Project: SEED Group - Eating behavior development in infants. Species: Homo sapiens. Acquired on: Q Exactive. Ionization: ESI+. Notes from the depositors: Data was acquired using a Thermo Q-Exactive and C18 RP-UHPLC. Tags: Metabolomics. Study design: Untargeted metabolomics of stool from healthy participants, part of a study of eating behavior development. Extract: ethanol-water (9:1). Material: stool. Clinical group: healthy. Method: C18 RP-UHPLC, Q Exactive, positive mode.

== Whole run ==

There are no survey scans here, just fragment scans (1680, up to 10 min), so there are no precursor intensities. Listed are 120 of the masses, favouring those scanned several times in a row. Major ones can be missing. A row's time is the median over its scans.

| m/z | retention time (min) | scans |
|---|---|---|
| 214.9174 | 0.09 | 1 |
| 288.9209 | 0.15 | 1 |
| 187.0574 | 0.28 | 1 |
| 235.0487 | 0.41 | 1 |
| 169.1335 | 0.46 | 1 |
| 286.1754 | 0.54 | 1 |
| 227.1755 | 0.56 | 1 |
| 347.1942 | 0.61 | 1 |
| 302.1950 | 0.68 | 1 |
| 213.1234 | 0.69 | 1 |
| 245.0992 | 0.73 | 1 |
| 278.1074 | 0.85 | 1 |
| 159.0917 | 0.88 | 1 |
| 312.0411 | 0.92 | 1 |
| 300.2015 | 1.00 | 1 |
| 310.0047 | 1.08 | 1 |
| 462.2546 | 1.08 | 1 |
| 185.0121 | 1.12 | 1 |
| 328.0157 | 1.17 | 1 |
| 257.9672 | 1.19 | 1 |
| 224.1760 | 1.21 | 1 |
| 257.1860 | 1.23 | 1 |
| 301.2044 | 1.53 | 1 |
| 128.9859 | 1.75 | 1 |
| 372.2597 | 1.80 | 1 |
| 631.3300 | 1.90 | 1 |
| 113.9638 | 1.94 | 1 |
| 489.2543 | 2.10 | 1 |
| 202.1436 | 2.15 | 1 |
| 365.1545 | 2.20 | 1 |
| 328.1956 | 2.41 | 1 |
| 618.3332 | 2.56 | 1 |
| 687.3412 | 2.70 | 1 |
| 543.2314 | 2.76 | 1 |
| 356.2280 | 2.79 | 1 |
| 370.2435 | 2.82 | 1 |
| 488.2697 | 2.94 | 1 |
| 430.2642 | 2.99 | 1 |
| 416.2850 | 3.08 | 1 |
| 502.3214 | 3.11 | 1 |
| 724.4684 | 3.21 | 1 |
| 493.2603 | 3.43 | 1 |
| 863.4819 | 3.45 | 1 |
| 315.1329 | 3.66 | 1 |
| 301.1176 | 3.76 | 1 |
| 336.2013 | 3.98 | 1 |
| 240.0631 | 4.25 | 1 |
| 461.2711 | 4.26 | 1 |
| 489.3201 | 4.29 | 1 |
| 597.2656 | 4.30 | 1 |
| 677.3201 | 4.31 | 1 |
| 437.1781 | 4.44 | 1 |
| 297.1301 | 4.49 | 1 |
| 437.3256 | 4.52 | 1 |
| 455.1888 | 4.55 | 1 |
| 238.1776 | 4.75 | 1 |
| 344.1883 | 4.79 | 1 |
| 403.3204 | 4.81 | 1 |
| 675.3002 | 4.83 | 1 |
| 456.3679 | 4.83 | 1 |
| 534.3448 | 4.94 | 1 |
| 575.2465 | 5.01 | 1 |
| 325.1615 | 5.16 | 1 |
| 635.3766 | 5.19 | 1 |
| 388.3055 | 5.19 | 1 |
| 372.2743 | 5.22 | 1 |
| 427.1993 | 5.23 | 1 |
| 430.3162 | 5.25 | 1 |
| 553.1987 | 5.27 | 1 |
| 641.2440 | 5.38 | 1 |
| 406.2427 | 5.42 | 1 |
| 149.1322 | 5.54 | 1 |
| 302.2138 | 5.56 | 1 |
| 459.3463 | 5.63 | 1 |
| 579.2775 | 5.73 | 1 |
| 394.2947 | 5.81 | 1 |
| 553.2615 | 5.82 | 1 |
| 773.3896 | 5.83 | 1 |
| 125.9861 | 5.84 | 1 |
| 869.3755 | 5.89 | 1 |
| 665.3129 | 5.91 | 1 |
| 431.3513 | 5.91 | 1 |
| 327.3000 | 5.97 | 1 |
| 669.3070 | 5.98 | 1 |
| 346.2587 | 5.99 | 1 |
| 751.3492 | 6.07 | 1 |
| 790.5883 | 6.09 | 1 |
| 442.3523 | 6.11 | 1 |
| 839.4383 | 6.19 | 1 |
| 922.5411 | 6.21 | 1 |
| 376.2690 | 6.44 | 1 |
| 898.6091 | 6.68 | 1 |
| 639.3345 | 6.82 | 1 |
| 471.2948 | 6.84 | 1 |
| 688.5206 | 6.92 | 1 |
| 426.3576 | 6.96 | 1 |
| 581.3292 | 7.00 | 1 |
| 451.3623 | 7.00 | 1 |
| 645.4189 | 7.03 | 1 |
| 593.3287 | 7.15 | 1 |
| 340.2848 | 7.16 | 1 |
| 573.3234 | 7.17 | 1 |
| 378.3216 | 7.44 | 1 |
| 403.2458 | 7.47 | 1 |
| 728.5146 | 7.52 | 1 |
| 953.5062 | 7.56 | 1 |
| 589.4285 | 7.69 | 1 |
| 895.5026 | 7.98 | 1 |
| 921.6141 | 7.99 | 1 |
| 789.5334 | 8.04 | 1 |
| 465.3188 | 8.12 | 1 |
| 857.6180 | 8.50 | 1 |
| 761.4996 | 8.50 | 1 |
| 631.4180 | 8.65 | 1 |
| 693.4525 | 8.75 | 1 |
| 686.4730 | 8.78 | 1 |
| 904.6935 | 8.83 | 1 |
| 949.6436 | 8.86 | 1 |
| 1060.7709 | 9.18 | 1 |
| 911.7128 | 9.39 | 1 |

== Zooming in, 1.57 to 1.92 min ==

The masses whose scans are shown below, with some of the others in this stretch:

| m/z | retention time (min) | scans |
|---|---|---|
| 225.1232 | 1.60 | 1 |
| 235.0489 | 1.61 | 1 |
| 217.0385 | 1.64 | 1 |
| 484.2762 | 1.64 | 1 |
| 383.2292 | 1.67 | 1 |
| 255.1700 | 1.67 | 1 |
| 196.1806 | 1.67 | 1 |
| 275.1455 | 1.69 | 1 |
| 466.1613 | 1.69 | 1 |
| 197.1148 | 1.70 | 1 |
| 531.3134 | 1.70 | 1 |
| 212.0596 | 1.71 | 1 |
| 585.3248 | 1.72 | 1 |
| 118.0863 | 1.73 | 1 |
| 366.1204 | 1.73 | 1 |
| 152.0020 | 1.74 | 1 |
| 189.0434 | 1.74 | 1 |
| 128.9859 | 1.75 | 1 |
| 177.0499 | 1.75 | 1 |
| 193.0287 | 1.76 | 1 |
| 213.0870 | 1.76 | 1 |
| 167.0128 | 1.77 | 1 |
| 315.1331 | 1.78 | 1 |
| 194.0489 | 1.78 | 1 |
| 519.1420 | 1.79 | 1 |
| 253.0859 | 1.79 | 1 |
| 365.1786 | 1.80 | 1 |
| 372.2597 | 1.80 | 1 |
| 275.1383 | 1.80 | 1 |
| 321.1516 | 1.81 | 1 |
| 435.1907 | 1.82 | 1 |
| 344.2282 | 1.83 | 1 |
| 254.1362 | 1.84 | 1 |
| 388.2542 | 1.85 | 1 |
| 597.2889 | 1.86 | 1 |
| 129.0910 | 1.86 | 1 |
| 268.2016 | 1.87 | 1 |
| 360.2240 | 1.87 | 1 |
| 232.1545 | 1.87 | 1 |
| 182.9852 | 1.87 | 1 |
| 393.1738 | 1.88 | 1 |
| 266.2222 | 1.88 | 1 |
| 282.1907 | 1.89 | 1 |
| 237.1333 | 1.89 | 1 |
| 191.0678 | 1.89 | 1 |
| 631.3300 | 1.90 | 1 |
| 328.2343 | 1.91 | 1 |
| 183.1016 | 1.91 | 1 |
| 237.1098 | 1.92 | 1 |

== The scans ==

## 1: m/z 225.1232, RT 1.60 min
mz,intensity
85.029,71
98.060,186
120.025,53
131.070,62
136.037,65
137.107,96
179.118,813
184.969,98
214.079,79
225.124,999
The ion is C11H17N2O3+. Estimated probability 0.93.
Annotated peaks: 85.029 C4H5O2+; 98.060 C5H8NO+; 131.070 C6H11O3+ (C5H6N2 lost); 137.107 C8H13N2+ (C3H4O3 lost); 179.118 C10H15N2O+ (CH2O2 lost); 225.124 C11H17N2O3+ precursor

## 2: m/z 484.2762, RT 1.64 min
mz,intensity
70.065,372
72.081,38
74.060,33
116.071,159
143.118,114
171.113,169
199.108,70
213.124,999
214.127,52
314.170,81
C22H38N5O7+; most likely C22H37N5O7 as [M+H]+. No structure assigned. Estimated probability 1.00. Likely class: Polypeptides.
Annotated peaks: 70.065 C4H8N+; 116.071 C5H10NO2+; 143.118 C7H15N2O+; 171.113 C8H15N2O2+; 199.108 C9H15N2O3+; 213.124 C10H17N2O3+; 314.170 C14H24N3O5+
Ranked candidates for C22H37N5O7 [M+H]+: CC(N)C(=O)NC(C(=O)NC(C(=O)N1CCCC1C(=O)N1CCCC1C(=O)O)C(C)O)C(C)C (in silico) (16%); something else (84%)

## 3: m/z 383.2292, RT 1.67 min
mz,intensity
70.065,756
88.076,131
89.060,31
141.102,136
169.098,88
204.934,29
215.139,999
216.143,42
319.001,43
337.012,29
C18H31N4O5+; most likely C18H30N4O5 as [M+H]+. No structure assigned. Estimated probability 0.97. Likely class: Polypeptides.
Annotated peaks: 70.065 C4H8N+; 88.076 C4H10NO+; 141.102 C7H13N2O+; 169.098 C8H13N2O2+; 215.139 C10H19N2O3+
Ranked candidates for C18H30N4O5 [M+H]+: CC(NC(=O)C1CCCN1)C(=O)N1CCCC1C(=O)NC(C(=O)O)C(C)C (in silico) (21%); something else (79%)

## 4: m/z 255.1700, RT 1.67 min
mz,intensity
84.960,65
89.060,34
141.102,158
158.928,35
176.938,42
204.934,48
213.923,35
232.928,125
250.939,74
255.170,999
Best ion formula, uncertain: C13H23N2O3+. A better scan would help confirm this.

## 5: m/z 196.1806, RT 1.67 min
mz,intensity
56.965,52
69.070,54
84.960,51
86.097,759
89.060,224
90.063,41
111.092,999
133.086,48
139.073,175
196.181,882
Best ion formula, uncertain: C11H22N3+. Estimated probability 0.51.
Annotated peaks: 69.070 C5H9+; 86.097 C5H12N+; 111.092 C6H11N2+ (C5H11N lost); 196.181 C11H22N3+ precursor
Ranked candidates for C11H21N3 [M+H]+: di(piperidin-1-yl)methanimine, N=C(N1CCCCC1)N1CCCCC1 (23%); something else (77%)

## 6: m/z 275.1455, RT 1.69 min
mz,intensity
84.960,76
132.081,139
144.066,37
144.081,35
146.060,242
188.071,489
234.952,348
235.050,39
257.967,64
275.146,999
Unknown.

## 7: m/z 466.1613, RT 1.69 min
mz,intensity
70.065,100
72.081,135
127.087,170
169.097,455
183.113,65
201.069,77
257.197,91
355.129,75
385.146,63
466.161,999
By mass alone: 169.097 C8H13N2O2+, 127.087 C6H11N2O+, 72.081 C4H10N+, 70.065 C4H8N+.

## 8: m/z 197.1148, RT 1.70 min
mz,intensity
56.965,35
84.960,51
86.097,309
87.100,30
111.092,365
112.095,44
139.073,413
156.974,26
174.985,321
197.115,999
By mass alone: 86.097 C5H12N+.

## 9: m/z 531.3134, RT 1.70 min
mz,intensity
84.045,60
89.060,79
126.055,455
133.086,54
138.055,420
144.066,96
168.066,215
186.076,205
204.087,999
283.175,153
By mass alone: 168.066 C8H10NO3+, 144.066 C6H10NO3+, 138.055 C7H8NO2+, 126.055 C6H8NO2+, 89.060 C4H9O2+, 84.045 C4H6NO+.

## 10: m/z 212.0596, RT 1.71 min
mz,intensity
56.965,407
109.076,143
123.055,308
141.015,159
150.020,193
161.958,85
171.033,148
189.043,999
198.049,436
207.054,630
By mass alone: 123.055 C6H7N2O+, 109.076 C6H9N2+.

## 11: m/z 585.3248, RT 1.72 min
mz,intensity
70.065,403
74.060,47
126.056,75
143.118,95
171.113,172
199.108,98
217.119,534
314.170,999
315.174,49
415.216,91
C26H45N6O9+; most likely C26H44N6O9 as [M+H]+. No structure assigned. Estimated probability 0.99. Likely class: Polypeptides.
Annotated peaks: 70.065 C4H8N+; 74.060 C3H8NO+; 126.056 C6H8NO2+; 143.118 C7H15N2O+; 171.113 C8H15N2O2+; 199.108 C9H15N2O3+; 314.170 C14H24N3O5+; 415.216 C13H31N6O9+

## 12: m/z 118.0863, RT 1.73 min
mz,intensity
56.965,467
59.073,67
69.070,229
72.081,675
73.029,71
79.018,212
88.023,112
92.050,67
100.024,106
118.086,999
The ion is C5H12NO2+.

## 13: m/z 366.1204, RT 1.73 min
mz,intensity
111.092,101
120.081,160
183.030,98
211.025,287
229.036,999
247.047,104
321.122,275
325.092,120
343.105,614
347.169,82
By mass alone: 120.081 C8H10N+, 111.092 C6H11N2+.

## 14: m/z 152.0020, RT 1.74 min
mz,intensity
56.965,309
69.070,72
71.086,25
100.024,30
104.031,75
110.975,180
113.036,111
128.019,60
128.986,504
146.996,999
Likely metal adduct ion. Estimated probability 0.70.

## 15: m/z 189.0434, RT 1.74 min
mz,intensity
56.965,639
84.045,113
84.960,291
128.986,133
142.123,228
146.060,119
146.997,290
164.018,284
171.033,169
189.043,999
Probably not a sample metabolite as such: calcium adduct ion, CaC7H12NONa+. Estimated probability 0.52.

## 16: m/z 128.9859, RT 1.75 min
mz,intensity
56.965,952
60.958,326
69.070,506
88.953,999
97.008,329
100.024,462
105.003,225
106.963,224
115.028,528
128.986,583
Not annotated.

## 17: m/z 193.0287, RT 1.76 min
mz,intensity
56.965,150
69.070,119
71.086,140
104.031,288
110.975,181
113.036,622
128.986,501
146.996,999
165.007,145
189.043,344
Probably not a sample metabolite as such: calcium adduct ion, CaC7H9N2O2+. Estimated probability 0.55.

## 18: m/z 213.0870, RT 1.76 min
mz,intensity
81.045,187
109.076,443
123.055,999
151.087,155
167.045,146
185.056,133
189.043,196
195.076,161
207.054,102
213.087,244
C9H13N2O4+; most likely C9H12N2O4 as [M+H]+. No structure assigned. Estimated probability 0.98.
Annotated peaks: 81.045 C4H5N2+; 109.076 C6H9N2+; 123.055 C6H7N2O+ (C3H6O3 lost); 151.087 C8H11N2O+ (CH2O3 lost); 167.045 C7H7N2O3+ (C2H6O lost); 185.056 C7H9N2O4+ (C2H4 lost); 195.076 C9H11N2O3+ (H2O lost); 213.087 C9H13N2O4+ precursor

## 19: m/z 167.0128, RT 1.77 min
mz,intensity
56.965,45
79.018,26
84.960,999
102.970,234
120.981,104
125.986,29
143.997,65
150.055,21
Likely inorganic or metal-containing ion. Estimated probability 0.80.

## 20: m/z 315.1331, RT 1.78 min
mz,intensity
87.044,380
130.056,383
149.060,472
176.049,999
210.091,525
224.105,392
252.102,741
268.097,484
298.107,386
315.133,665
Likely metal adduct ion. Estimated probability 0.58.

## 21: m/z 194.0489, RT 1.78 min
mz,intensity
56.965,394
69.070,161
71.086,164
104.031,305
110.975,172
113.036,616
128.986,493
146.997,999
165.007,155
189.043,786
Probably not a sample metabolite as such: calcium adduct ion, CaC8H12NO2+. Estimated probability 0.60.

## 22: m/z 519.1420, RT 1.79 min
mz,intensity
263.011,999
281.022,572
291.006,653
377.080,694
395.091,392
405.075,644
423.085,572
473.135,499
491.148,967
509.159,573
Losses from the precursor: CO to 491.148, CH2O2 to 473.135.

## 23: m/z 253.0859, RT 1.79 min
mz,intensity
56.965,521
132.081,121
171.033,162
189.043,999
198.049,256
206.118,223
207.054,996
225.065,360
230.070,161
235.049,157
Probably not a sample metabolite as such: calcium adduct ion, CaC10H17N2O3+. Estimated probability 0.61.

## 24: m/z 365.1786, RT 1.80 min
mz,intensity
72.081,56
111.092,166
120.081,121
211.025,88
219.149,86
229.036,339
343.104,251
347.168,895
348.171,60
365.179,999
C15H26N4NaO5+; most likely C15H26N4O5 as [M+Na]+. No structure assigned. Estimated probability 0.88. Likely class: Polypeptides. Another ion of the same compound would help confirm this.
Annotated peaks: 72.081 C4H10N+; 111.092 C6H11N2+; 120.081 C8H10N+; 219.149 C13H19N2O+; 347.168 C15H24N4NaO4+ (H2O lost); 365.179 C15H26N4NaO5+ precursor

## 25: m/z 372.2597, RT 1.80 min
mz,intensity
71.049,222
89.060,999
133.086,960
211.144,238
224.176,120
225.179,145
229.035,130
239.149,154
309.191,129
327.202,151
C16H38NO8+; most likely C16H34O8 as [M+NH4]+. No structure assigned. A better scan would help confirm this. Estimated probability 0.87.
Annotated peaks: 71.049 C4H7O+; 89.060 C4H9O2+; 239.149 C10H23O6+; 309.191 C14H29O7+; 327.202 C14H31O8+ (C2H7N lost)
Ranked candidates for C16H34O8 [M+NH4]+: CCOCCOCCOCCOCCOCCOCCOCCO (26%); something else (74%)

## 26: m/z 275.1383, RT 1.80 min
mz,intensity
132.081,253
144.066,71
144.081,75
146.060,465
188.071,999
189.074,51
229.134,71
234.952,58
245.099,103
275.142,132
Tentatively 3-(1H-indol-3-yl)-2-(2-methylpropanamido)propanoic acid, CC(C)C(=O)NC(Cc1c[nH]c2ccccc12)C(=O)O or a related isomer (C15H18N2O3, [M+H]+). Estimated probability 0.52. Likely class: Indoles and derivatives.
Annotated peaks: 132.081 C9H10N+; 144.066 C6H10NO3+; 144.081 C10H10N+; 146.060 C9H8NO+; 188.071 C11H10NO2+ (C4H9NO lost); 229.134 C14H17N2O+ (CH2O2 lost); 275.142 C15H19N2O3+ precursor

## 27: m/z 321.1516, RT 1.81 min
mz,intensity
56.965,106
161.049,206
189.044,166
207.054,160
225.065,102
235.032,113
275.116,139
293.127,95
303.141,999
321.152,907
Best ion formula, uncertain: C12H26NaO8+. Another ion of the same compound would help confirm this. Estimated probability 0.52.
Annotated peaks: 303.141 C12H24NaO7+ (H2O lost); 321.152 C12H26NaO8+ precursor

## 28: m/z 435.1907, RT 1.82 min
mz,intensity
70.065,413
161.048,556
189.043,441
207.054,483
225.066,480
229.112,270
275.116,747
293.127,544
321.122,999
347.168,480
Ranked ion formulas (unconfirmed): C17H31N4O7S+ 0.10. By mass alone: 70.065 C4H8N+.

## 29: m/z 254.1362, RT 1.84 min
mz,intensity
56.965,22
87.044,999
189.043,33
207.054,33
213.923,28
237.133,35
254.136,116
The ion is C11H21NNaO4+. Another ion of the same compound would help confirm this. Estimated probability 0.97.
Annotated peaks: 87.044 C4H7O2+; 254.136 C11H21NNaO4+ precursor

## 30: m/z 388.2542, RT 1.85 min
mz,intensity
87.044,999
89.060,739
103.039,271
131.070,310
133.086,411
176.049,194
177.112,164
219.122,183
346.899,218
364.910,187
Likely Octaethylene glycol, OCCOCCOCCOCCOCCOCCOCCOCCO (C16H34O9, [M+NH4]+). Estimated probability 0.83. Likely class: Organooxygen compounds.
Annotated peaks: 87.044 C4H7O2+; 89.060 C4H9O2+ from *CCOCCO; 103.039 C4H7O3+; 131.070 C6H11O3+; 177.112 C8H17O4+ from *CCOCCOCCOCCO
Ranked candidates for C16H34O9 [M+NH4]+: Octaethylene glycol, OCCOCCOCCOCCOCCOCCOCCOCCO (83%); something else (17%)

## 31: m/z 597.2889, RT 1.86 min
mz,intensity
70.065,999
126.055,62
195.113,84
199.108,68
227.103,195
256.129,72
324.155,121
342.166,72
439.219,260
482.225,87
C26H41N6O10+; most likely C26H40N6O10 as [M+H]+. No structure assigned. Estimated probability 0.98.
Annotated peaks: 70.065 C4H8N+; 126.055 C6H8NO2+; 195.113 C10H15N2O2+; 199.108 C9H15N2O3+; 227.103 C10H15N2O4+; 256.129 C11H18N3O4+; 324.155 C15H22N3O5+; 342.166 C15H24N3O6+; 439.219 C20H31N4O7+; 482.225 C21H32N5O8+

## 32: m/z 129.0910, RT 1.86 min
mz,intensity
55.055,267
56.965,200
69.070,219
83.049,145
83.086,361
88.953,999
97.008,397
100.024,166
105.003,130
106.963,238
C7H13O2+; most likely C7H12O2 as [M+H]+. No structure assigned. Much of the strong signal is not assigned to this ion.

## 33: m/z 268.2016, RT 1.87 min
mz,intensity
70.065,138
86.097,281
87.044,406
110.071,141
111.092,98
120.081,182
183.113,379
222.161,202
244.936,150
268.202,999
C14H26N3O2+; most likely C14H25N3O2 as [M+H]+. No structure assigned. Estimated probability 0.86.
Annotated peaks: 70.065 C4H8N+; 86.097 C5H12N+; 87.044 C4H7O2+; 110.071 C5H8N3+; 111.092 C6H11N2+; 120.081 C8H10N+; 183.113 C9H15N2O2+ (C5H11N lost); 222.161 C12H20N3O+ (C2H6O lost); 268.202 C14H26N3O2+ precursor

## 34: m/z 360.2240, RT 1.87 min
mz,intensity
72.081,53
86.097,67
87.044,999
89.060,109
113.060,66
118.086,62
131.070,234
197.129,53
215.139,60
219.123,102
Comes out with scan 24, and together they fit one molecule, C15H26N4O5, as [M+Na]+ there and [M+NH4]+ here. From this scan alone: Best ion formula, uncertain: C14H34NO9+. Estimated probability 0.58.
Annotated peaks: 87.044 C4H7O2+; 89.060 C4H9O2+; 113.060 C6H9O2+; 131.070 C6H11O3+

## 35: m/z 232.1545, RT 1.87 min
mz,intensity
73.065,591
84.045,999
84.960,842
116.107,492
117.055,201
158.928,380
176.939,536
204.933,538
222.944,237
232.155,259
The ion is C11H22NO4+.

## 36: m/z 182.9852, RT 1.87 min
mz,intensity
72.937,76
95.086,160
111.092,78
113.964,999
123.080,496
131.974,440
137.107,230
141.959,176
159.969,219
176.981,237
Likely inorganic or metal-containing ion. A better scan would help confirm this. Estimated probability 0.78.

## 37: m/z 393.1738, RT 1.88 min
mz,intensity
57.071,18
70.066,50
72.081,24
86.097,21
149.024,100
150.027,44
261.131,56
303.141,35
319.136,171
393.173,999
Losses from the precursor: C5H8O4 to 261.131. By mass alone: 86.097 C5H12N+, 72.081 C4H10N+, 70.066 C4H8N+, 57.071 C4H9+.

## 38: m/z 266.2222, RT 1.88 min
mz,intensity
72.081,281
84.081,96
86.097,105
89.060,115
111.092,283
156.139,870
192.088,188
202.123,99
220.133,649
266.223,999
Best ion formula, uncertain: C15H28N3O+. Possibly formed in the source. Estimated probability 0.65.
Annotated peaks: 72.081 C4H10N+; 84.081 C5H10N+; 86.097 C5H12N+; 111.092 C6H11N2+; 156.139 C9H18NO+; 266.223 C15H28N3O+ precursor

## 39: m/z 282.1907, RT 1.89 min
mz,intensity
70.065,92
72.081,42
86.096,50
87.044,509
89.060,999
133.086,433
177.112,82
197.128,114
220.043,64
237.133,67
C12H28NO6+; most likely C12H24O6 as [M+NH4]+. No structure assigned. Estimated probability 0.75.
Annotated peaks: 87.044 C4H7O2+; 89.060 C4H9O2+; 177.112 C8H17O4+; 237.133 C10H21O6+ (C2H7N lost)
Ranked candidates: 18-Crown-6, C1COCCOCCOCCOCCOCCO1 as [M+NH4]+ (41%); NCCOCCOCCOCCOCCOCCO as [M+H]+ (3%); 2-(1,4,7,10,13-pentaoxacyclopentadec-2-yl)ethanol, OCCC1COCCOCCOCCOCCO1 as [M+NH4]+ (3%); 1,2,5,8,13,16-hexaoxacyclooctadecane, C1CCOCCOCCOOCCOCCOC1 as [M+NH4]+ (3%); something else (50%)

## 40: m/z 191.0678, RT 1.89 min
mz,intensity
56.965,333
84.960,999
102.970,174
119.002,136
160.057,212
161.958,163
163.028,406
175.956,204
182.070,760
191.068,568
No confident match or formula.

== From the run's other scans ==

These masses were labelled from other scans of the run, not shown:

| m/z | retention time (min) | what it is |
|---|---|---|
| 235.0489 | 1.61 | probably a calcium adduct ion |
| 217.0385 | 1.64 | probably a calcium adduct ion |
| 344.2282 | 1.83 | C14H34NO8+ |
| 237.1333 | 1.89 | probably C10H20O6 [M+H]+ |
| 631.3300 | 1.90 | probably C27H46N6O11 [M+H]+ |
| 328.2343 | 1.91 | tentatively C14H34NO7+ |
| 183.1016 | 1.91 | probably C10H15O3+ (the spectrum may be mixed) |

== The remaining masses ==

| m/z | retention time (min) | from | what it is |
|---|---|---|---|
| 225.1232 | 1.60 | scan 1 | C11H17N2O3+ |
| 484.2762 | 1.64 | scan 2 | probably C22H37N5O7 [M+H]+ |
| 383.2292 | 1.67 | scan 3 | probably C18H30N4O5 [M+H]+ |
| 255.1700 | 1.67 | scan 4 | tentatively C13H23N2O3+ |
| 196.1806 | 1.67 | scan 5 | tentatively C11H22N3+ |
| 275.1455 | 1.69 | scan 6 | no label |
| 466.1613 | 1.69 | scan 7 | no label |
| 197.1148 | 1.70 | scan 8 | no label |
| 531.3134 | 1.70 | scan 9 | no label |
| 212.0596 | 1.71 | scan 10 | no label |
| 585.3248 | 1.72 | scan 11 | probably C26H44N6O9 [M+H]+ |
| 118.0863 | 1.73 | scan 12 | probably C5H12NO2+ |
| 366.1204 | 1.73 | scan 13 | no label |
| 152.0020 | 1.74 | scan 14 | probably a metal adduct ion |
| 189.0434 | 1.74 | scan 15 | probably a calcium adduct ion |
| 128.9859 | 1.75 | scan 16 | no label |
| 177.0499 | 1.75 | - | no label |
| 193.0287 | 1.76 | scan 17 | probably a calcium adduct ion |
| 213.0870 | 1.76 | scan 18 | probably C9H12N2O4 [M+H]+ |
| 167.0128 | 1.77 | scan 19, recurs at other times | probably an inorganic or metal-containing ion (perhaps background, or a peak's tail) |
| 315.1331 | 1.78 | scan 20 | probably a metal adduct ion |
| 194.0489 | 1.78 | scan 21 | probably a calcium adduct ion |
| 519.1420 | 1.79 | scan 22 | no label |
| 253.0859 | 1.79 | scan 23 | probably a calcium adduct ion |
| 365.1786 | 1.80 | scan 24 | probably C15H26N4O5 [M+Na]+ |
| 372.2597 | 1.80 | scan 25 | probably C16H34O8 [M+NH4]+ |
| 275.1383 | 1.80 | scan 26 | tentatively 3-(1H-indol-3-yl)-2-(2-methylpropanamido)propanoic acid or an isomer, C15H18N2O3 [M+H]+ |
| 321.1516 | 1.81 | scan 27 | tentatively C12H26NaO8+ |
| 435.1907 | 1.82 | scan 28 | no label |
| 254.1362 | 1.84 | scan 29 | probably C11H21NNaO4+ |
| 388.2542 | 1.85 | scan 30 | likely Octaethylene glycol, C16H34O9 [M+NH4]+, usually a lab contaminant |
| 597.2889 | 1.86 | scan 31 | probably C26H40N6O10 [M+H]+ |
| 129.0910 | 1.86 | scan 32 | probably C7H12O2 [M+H]+ (the spectrum may be mixed) |
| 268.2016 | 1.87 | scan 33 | probably C14H25N3O2 [M+H]+ |
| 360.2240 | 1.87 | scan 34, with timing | tentatively C14H34NO9+, though it may just be [M+NH4]+ of the molecule that gives 365.1786 (C15H26N4O5) |
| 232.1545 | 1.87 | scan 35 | probably C11H22NO4+ |
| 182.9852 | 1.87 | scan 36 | probably an inorganic or metal-containing ion |
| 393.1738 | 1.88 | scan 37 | no label |
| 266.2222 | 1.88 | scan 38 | tentatively C15H28N3O+ |
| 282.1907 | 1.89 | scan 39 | probably C12H24O6 [M+NH4]+ |
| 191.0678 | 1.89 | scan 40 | no label |
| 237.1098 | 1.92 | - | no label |